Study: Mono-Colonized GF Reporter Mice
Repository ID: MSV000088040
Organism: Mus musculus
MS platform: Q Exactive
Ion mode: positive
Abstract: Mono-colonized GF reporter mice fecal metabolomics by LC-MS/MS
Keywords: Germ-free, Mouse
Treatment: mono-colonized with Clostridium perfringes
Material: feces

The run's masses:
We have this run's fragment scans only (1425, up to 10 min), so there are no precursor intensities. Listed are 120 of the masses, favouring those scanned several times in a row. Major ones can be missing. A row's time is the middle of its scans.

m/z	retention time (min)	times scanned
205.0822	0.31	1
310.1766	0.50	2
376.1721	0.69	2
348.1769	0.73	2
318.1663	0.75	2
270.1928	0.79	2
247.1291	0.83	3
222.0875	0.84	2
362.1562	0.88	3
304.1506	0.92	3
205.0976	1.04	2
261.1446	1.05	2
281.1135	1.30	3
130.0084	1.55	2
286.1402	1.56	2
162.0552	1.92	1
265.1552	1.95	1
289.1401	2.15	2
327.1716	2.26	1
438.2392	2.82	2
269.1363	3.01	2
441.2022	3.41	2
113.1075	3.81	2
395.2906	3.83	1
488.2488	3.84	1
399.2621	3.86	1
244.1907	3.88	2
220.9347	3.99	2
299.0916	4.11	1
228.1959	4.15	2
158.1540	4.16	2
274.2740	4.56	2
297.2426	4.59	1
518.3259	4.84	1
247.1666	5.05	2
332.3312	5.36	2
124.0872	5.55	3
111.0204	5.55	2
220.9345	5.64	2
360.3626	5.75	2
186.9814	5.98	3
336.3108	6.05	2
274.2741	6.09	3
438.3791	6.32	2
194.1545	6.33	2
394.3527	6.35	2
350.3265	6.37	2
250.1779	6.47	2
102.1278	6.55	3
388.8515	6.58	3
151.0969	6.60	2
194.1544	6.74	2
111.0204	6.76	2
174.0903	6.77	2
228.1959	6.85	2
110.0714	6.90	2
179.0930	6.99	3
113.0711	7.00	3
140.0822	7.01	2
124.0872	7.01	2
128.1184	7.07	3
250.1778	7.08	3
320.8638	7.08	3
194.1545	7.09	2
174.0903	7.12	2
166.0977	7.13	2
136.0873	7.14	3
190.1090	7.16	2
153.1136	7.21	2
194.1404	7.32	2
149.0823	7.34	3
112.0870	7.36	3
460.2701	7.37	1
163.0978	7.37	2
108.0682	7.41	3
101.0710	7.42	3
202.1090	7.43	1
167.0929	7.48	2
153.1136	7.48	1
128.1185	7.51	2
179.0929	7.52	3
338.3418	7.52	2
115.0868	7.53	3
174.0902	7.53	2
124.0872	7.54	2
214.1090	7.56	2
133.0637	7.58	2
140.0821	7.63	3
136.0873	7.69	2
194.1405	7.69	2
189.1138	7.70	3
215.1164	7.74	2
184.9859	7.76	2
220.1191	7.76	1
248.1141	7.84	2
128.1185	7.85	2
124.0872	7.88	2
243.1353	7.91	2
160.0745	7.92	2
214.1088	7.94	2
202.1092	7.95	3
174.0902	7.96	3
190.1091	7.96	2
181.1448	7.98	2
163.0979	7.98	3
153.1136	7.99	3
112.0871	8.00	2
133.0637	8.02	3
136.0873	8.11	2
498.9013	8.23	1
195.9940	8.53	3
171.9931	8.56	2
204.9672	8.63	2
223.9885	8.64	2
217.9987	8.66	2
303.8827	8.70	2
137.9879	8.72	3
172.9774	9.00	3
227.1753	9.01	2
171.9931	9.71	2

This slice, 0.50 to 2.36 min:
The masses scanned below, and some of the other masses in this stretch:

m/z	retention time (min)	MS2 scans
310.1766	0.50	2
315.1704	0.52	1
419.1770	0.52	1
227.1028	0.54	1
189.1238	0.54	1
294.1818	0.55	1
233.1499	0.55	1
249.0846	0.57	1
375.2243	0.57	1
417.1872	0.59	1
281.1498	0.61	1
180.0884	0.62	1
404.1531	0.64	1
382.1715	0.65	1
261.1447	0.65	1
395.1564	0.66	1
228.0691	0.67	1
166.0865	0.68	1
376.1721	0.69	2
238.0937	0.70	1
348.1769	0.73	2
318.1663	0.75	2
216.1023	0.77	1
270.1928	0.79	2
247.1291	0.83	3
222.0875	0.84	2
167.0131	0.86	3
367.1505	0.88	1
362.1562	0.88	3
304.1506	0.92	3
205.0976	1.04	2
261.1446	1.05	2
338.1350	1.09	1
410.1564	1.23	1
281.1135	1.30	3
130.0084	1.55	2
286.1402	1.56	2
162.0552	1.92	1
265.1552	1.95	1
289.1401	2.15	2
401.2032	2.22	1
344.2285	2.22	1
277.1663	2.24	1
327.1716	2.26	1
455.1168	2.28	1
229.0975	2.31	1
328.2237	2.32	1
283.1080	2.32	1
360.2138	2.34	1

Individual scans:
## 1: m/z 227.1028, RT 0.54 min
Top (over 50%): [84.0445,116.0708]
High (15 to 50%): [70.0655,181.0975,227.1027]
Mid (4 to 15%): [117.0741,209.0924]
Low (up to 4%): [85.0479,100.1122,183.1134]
Level 2: PyroGlu-Pro | C10H14N2O4 | [M+H]+ | O=C1CCC(C(=O)N2CCCC2C(=O)O)N1. Compound class: Carboxylic acids and derivatives.
Assigned peaks:
  227.1027 = C10H15N2O4+ (precursor)
  209.0924 = C10H13N2O3+ (H2O lost)
  183.1134 = C9H15N2O2+ (CO2 lost)
  181.0975 = C9H13N2O2+ (CH2O2 lost)
  116.0708 = C5H10NO2+
  84.0445 = C4H6NO+ (*C1CCC(=O)N1)
  70.0655 = C4H8N+ pyrrolinium (proline/pyrrolidine immonium)

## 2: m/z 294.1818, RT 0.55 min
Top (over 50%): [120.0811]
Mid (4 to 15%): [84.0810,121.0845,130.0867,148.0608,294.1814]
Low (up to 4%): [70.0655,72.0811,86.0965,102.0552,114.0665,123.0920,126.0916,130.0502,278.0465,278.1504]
Best ion formula, uncertain: C15H24N3O3+. Likely class: Carboxylic acids and derivatives.
Possible structures for C15H23N3O3 [M+H]+ (probability):
  phenylalanyllysine, NCCCCC(NC(=O)C(N)Cc1ccccc1)C(=O)O 41%
  other 59%
Assigned peaks:
  294.1814 = C15H24N3O3+ (precursor)
  130.0867 = C6H12NO2+
  120.0811 = C8H10N+
  84.0810 = C5H10N+

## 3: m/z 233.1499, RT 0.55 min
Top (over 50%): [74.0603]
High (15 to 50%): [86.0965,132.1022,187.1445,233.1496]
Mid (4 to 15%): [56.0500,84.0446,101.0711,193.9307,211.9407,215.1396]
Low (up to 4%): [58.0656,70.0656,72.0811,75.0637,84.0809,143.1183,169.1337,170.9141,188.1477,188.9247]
Likely formula C10H20N2O4 ([M+H]+, ion C10H21N2O4+). Likely class: Carboxylic acids and derivatives.
Assigned peaks:
  233.1496 = C10H21N2O4+ (precursor)
  215.1396 = C10H19N2O3+ (H2O lost)
  187.1445 = C9H19N2O2+ (CH2O2 lost)
  132.1022 = C6H14NO2+
  101.0711 = C4H9N2O+
  86.0965 = C5H12N+
  84.0446 = C4H6NO+
  74.0603 = C3H8NO+
  56.0500 = C3H6N+

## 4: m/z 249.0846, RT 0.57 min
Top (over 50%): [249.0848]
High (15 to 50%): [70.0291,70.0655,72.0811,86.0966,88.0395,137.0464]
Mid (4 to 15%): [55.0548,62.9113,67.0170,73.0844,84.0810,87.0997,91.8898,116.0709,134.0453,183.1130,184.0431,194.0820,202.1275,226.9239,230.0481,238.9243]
Elutes with scan 1, and the two masses fit one molecule, C10H14N2O4, as [M+H]+ there and [M+Na]+ here. Going by this scan only: Tentatively Cyclo(Pro-Glu), O=C(O)CCC1NC(=O)C2CCCN2C1=O or a related isomer (C10H14N2O4, [M+Na]+). Likely class: Carboxylic acids and derivatives. Another ion of the same compound would help confirm this.
Assigned peaks:
  249.0848 = C10H14N2NaO4+ (precursor)
  194.0820 = C10H12NO3+ (H2NNaO lost)
  137.0464 = C7H7NO2+•
  134.0453 = C4H8NO4+
  116.0709 = C5H10NO2+
  88.0395 = C3H6NO2+
  86.0966 = C5H12N+
  84.0810 = C5H10N+
  72.0811 = C4H10N+
  70.0655 = C4H8N+
  70.0291 = C3H4NO+
  67.0170 = C4H3O+
  55.0548 = C4H7+

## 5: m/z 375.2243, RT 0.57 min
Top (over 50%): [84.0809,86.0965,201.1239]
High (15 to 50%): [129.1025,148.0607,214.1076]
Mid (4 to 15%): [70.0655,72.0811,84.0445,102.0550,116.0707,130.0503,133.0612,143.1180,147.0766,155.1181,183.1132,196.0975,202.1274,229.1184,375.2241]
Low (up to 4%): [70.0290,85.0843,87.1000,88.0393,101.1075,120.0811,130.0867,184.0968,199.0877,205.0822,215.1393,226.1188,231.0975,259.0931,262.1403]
Tentatively Lys-Ile-Asp, CCC(C)C(NC(=O)C(N)CCCCN)C(=O)NC(CC(=O)O)C(=O)O or a related isomer (C16H30N4O6, [M+H]+).
Assigned peaks:
  375.2241 = C16H31N4O6+ (precursor)
  229.1184 = C10H17N2O4+
  214.1076 = C10H16NO4+
  201.1239 = C9H17N2O3+
  196.0975 = C10H14NO3+
  183.1132 = C9H15N2O2+
  155.1181 = C8H15N2O+
  148.0607 = C5H10NO4+
  147.0766 = C5H11N2O3+
  143.1180 = C7H15N2O+
  133.0612 = C4H9N2O3+
  130.0503 = C5H8NO3+
  129.1025 = C6H13N2O+
  116.0707 = C5H10NO2+
  102.0550 = C4H8NO2+
  86.0965 = C5H12N+
  84.0809 = C5H10N+
  84.0445 = C4H6NO+
  72.0811 = C4H10N+
  70.0655 = C4H8N+

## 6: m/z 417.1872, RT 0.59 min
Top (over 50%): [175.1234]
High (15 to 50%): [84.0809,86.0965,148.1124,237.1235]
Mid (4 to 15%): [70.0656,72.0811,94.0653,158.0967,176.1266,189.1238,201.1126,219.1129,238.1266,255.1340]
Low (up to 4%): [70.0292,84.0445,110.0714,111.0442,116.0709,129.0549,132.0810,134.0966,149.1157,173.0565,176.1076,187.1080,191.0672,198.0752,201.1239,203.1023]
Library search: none. Tentative formulas, best first: C18H29N2O9+ 0.48. Precursor loses C6H12O6 to 237.1235. Low-mass fragments fit 158.0967 C11H12N+, 148.1124 C10H14N+, 94.0653 C6H8N+, 86.0965 C5H12N+, 84.0809 C5H10N+, 72.0811 C4H10N+, 70.0656 C4H8N+.

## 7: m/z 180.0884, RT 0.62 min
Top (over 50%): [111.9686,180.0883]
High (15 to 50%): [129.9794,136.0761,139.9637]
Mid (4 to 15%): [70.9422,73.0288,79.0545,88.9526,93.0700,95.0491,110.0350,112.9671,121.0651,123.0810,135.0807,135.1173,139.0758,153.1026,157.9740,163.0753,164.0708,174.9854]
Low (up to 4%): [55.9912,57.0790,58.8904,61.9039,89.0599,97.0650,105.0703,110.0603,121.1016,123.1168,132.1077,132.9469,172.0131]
Best ion formula, uncertain: C7H10N5O+. This spectrum alone may not be enough to confirm it. Much of the strong signal is not assigned to this ion.

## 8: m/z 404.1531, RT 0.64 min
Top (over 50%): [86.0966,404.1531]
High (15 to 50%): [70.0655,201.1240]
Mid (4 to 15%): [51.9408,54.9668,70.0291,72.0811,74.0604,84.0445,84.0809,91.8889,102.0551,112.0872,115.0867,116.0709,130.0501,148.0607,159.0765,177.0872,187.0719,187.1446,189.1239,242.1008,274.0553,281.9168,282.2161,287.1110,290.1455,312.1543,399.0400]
Tentatively CC(C)(COC1OC(CO)C(O)C(O)C1O)C(O)C(=O)NCCC(=O)O or a related isomer (C15H27NO10, [M+Na]+). Another ion of the same compound would help confirm this.
Assigned peaks:
  404.1531 = C15H27NNaO10+ (precursor)
  287.1110 = C11H20NaO7+
  242.1008 = C9H17NNaO5+
  148.0607 = C5H10NO4+
  130.0501 = C5H8NO3+
  116.0709 = C5H10NO2+
  102.0551 = C4H8NO2+
  86.0966 = C5H12N+
  84.0809 = C5H10N+
  84.0445 = C4H6NO+
  74.0604 = C3H8NO+
  72.0811 = C4H10N+
  70.0655 = C4H8N+
  70.0291 = C3H4NO+

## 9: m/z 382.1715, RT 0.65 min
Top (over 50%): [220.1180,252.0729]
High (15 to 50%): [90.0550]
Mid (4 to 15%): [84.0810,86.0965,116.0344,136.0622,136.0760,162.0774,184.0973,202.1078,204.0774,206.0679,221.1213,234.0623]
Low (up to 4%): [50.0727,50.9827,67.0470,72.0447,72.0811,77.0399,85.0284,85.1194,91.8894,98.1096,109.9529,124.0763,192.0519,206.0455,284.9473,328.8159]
Appears at about the same time as scan 8, and together they fit one molecule, C15H27NO10, as [M+Na]+ there and [M+H]+ here. Tentatively CC(C)(COC1OC(CO)C(O)C(O)C1O)C(O)C(=O)NCCC(=O)O or a related isomer (C15H27NO10, [M+H]+). Likely class: Fatty Acyls.
Assigned peaks:
  252.0729 = C8H14NO8+
  234.0623 = C8H12NO7+
  220.1180 = C9H18NO5+
  202.1078 = C9H16NO4+
  184.0973 = C9H14NO3+
  136.0760 = C8H10NO+
  116.0344 = C4H6NO3+
  90.0550 = C3H8NO2+
  86.0965 = C5H12N+
  84.0810 = C5H10N+

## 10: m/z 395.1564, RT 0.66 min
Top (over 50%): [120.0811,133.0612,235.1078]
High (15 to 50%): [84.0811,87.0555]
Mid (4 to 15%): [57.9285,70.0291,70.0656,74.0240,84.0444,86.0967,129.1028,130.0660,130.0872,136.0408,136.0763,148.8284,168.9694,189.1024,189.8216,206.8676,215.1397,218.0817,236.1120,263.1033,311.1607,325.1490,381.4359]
Tentatively Asp-Phe-Asn, NC(=O)CC(NC(=O)C(Cc1ccccc1)NC(=O)C(N)CC(=O)O)C(=O)O or a related isomer (C17H22N4O7, [M+H]+). Likely class: Polypeptides.
Assigned peaks:
  311.1607 = C15H23N2O5+ (C2N2O2 lost)
  263.1033 = C13H15N2O4+
  235.1078 = C12H15N2O3+
  218.0817 = C12H12NO3+
  215.1397 = C10H19N2O3+
  189.1024 = C11H13N2O+
  136.0763 = C8H10NO+
  133.0612 = C4H9N2O3+
  130.0872 = C6H12NO2+
  130.0660 = C9H8N+
  129.1028 = C6H13N2O+
  120.0811 = C8H10N+
  87.0555 = C3H7N2O+
  86.0967 = C5H12N+
  84.0811 = C5H10N+
  84.0444 = C4H6NO+
  74.0240 = C2H4NO2+
  70.0656 = C4H8N+
  70.0291 = C3H4NO+

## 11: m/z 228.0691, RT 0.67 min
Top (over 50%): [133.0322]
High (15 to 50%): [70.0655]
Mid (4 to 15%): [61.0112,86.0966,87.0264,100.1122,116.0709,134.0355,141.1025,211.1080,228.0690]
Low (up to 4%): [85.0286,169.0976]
Best ion formula, uncertain: C10H14NO3S+. Another ion of the same compound would help confirm this.
Assigned peaks:
  228.0690 = C10H14NO3S+ (precursor)
  133.0322 = C5H9O2S+ (C5H5NO lost)
  116.0709 = C5H10NO2+
  87.0264 = C4H7S+
  70.0655 = C4H8N+
  61.0112 = C2H5S+

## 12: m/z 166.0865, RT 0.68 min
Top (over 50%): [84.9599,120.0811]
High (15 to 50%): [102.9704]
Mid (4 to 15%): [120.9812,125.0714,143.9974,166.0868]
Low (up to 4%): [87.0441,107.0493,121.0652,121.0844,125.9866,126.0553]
Ion formula C9H12NO2+; adduct and structure open. Much of the strong signal is not assigned to this ion.

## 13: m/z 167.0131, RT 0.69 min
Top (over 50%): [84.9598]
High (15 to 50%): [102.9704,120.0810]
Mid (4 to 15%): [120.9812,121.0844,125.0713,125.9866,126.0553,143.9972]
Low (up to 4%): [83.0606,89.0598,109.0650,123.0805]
Likely calcium adduct ion: CaC5H7N2O2+.

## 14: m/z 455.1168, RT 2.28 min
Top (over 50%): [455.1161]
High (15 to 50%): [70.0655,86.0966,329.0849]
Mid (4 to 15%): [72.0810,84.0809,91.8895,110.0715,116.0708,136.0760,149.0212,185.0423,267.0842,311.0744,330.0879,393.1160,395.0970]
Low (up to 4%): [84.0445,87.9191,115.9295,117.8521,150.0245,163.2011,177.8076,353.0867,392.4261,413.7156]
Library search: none. Formula: undetermined. Precursor loses C2H4O2 to 395.0970. Low-mass fragments fit 136.0760 C8H10NO+, 116.0708 C5H10NO2+, 110.0715 C5H8N3+, 86.0966 C5H12N+, 84.0809 C5H10N+, 84.0445 C4H6NO+, 72.0810 C4H10N+, 70.0655 C4H8N+.

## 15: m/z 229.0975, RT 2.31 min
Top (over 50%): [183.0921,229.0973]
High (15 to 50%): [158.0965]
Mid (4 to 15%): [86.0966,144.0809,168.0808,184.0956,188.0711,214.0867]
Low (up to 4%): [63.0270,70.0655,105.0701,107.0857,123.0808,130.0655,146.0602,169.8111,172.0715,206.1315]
[M+H]+ of C13H12N2O2; best candidate, uncertain: CC1=NC(C(=O)O)Cc2c1[nH]c1ccccc21.
Possible structures for C13H12N2O2 [M+H]+ (probability):
  CC1=NC(C(=O)O)Cc2c1[nH]c1ccccc21 55%
  other 45%
Assigned peaks:
  229.0973 = C13H13N2O2+ (precursor)
  188.0711 = C11H10NO2+ (C2H3N lost)
  183.0921 = C12H11N2+ (CH2O2 lost)
  168.0808 = C12H10N+ (CH3NO2 lost)
  158.0965 = C11H12N+ (C2HNO2 lost)
  144.0809 = C10H10N+ (C3H3NO2 lost)
  130.0655 = C9H8N+ (C4H5NO2 lost)

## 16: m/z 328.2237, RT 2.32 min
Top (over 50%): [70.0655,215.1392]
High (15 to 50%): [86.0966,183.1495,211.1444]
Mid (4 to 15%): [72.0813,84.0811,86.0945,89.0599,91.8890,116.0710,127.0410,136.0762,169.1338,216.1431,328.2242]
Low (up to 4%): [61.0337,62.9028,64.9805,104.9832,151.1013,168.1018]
Likely formula C16H29N3O4 ([M+H]+, ion C16H30N3O4+).
Possible structures for C16H29N3O4 [M+H]+ (probability):
  Ile-Pro-Val, CCC(C)C(N)C(=O)N1CCCC1C(=O)NC(C(=O)O)C(C)C 28%
  Leu-Pro-Val, CC(C)CC(N)C(=O)N1CCCC1C(=O)NC(C(=O)O)C(C)C 10%
  CCC(C)C(NC(=O)C1CCCN1C(=O)C(N)C(C)C)C(=O)O 3%
  other 59%
Assigned peaks:
  328.2242 = C16H30N3O4+ (precursor)
  215.1392 = C10H19N2O3+
  211.1444 = C11H19N2O2+
  183.1495 = C10H19N2O+
  169.1338 = C9H17N2O+
  136.0762 = C8H10NO+
  116.0710 = C5H10NO2+
  86.0966 = C5H12N+
  84.0811 = C5H10N+
  72.0813 = C4H10N+
  70.0655 = C4H8N+

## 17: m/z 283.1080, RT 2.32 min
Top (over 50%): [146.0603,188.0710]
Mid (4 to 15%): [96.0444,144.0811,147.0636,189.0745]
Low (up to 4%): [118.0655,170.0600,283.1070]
Ion formula C16H15N2O3+; adduct and structure open. A better scan would help confirm this.
Possible structures for C16H15N2O3 [M]+ (probability):
  O=C(O)C(Cc1c[nH]c2ccccc12)[n+]1cccc(O)c1 (in silico) 18%
  other 82%
Assigned peaks:
  283.1070 = C16H15N2O3+ (precursor)
  188.0710 = C11H10NO2+ (C5H5NO lost)
  146.0603 = C9H8NO+
  144.0811 = C10H10N+
  96.0444 = C5H6NO+

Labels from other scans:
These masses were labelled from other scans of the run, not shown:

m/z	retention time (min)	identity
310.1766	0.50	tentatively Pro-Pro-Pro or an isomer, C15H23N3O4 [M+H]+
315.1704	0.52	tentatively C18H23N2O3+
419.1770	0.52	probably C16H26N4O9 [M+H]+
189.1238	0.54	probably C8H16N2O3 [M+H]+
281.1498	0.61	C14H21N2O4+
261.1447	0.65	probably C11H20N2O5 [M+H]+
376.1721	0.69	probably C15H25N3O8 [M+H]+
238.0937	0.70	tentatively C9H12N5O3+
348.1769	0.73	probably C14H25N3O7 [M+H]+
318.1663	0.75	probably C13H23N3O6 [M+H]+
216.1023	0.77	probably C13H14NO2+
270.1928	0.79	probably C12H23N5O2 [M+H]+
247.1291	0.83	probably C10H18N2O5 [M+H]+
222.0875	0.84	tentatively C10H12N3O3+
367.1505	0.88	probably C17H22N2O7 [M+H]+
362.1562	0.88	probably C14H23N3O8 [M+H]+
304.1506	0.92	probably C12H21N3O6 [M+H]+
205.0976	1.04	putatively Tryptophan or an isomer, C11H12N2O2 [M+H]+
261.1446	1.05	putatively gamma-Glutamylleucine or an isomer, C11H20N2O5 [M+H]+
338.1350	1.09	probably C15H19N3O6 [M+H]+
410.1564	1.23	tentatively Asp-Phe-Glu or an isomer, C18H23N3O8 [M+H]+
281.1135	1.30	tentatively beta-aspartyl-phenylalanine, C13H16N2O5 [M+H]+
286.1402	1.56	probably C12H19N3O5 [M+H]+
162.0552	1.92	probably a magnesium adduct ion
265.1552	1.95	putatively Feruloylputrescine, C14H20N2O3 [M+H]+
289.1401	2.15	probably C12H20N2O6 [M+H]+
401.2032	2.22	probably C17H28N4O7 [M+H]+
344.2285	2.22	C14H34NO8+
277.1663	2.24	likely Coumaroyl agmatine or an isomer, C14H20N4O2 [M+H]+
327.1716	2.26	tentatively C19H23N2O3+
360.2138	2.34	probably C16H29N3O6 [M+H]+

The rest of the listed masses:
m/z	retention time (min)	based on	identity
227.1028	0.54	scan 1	putatively PyroGlu-Pro, C10H14N2O4 [M+H]+
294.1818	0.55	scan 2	tentatively C15H24N3O3+
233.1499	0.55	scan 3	probably C10H20N2O4 [M+H]+
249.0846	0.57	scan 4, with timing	tentatively Cyclo(Pro-Glu) or an isomer, C10H14N2O4 [M+Na]+, though it may just be [M+Na]+ of the molecule that gives 227.1028 (putatively PyroGlu-Pro)
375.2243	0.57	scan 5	tentatively Lys-Ile-Asp or an isomer, C16H30N4O6 [M+H]+
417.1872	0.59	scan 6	unlabelled
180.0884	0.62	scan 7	tentatively C7H10N5O+ (the spectrum may be mixed)
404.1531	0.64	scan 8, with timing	probably [M+Na]+ of the molecule that gives 382.1715 (C15H27NO10)
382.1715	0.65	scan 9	tentatively CC(C)(COC1OC(CO)C(O)C(O)C1O)C(O)C(=O)NCCC(=O)O or an isomer, C15H27NO10 [M+H]+
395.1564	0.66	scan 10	tentatively Asp-Phe-Asn or an isomer, C17H22N4O7 [M+H]+
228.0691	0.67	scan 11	tentatively C10H14NO3S+
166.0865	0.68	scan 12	probably C9H12NO2+ (the spectrum may be mixed)
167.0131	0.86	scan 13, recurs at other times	probably a calcium adduct ion (perhaps background, or a peak's tail)
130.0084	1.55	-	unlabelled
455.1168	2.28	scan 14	unlabelled
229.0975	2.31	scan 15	tentatively CC1=NC(C(=O)O)Cc2c1[nH]c1ccccc21, C13H12N2O2 [M+H]+
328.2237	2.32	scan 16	probably C16H29N3O4 [M+H]+
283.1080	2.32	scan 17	probably C16H15N2O3+

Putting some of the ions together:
- At 0.65 min, 2 masses probably come from one molecule, tentatively CC(C)(COC1OC(CO)C(O)C(O)C1O)C(O)C(=O)NCCC(=O)O or an isomer (C15H27NO10): 382.1715 [M+H]+ and 404.1531 [M+Na]+.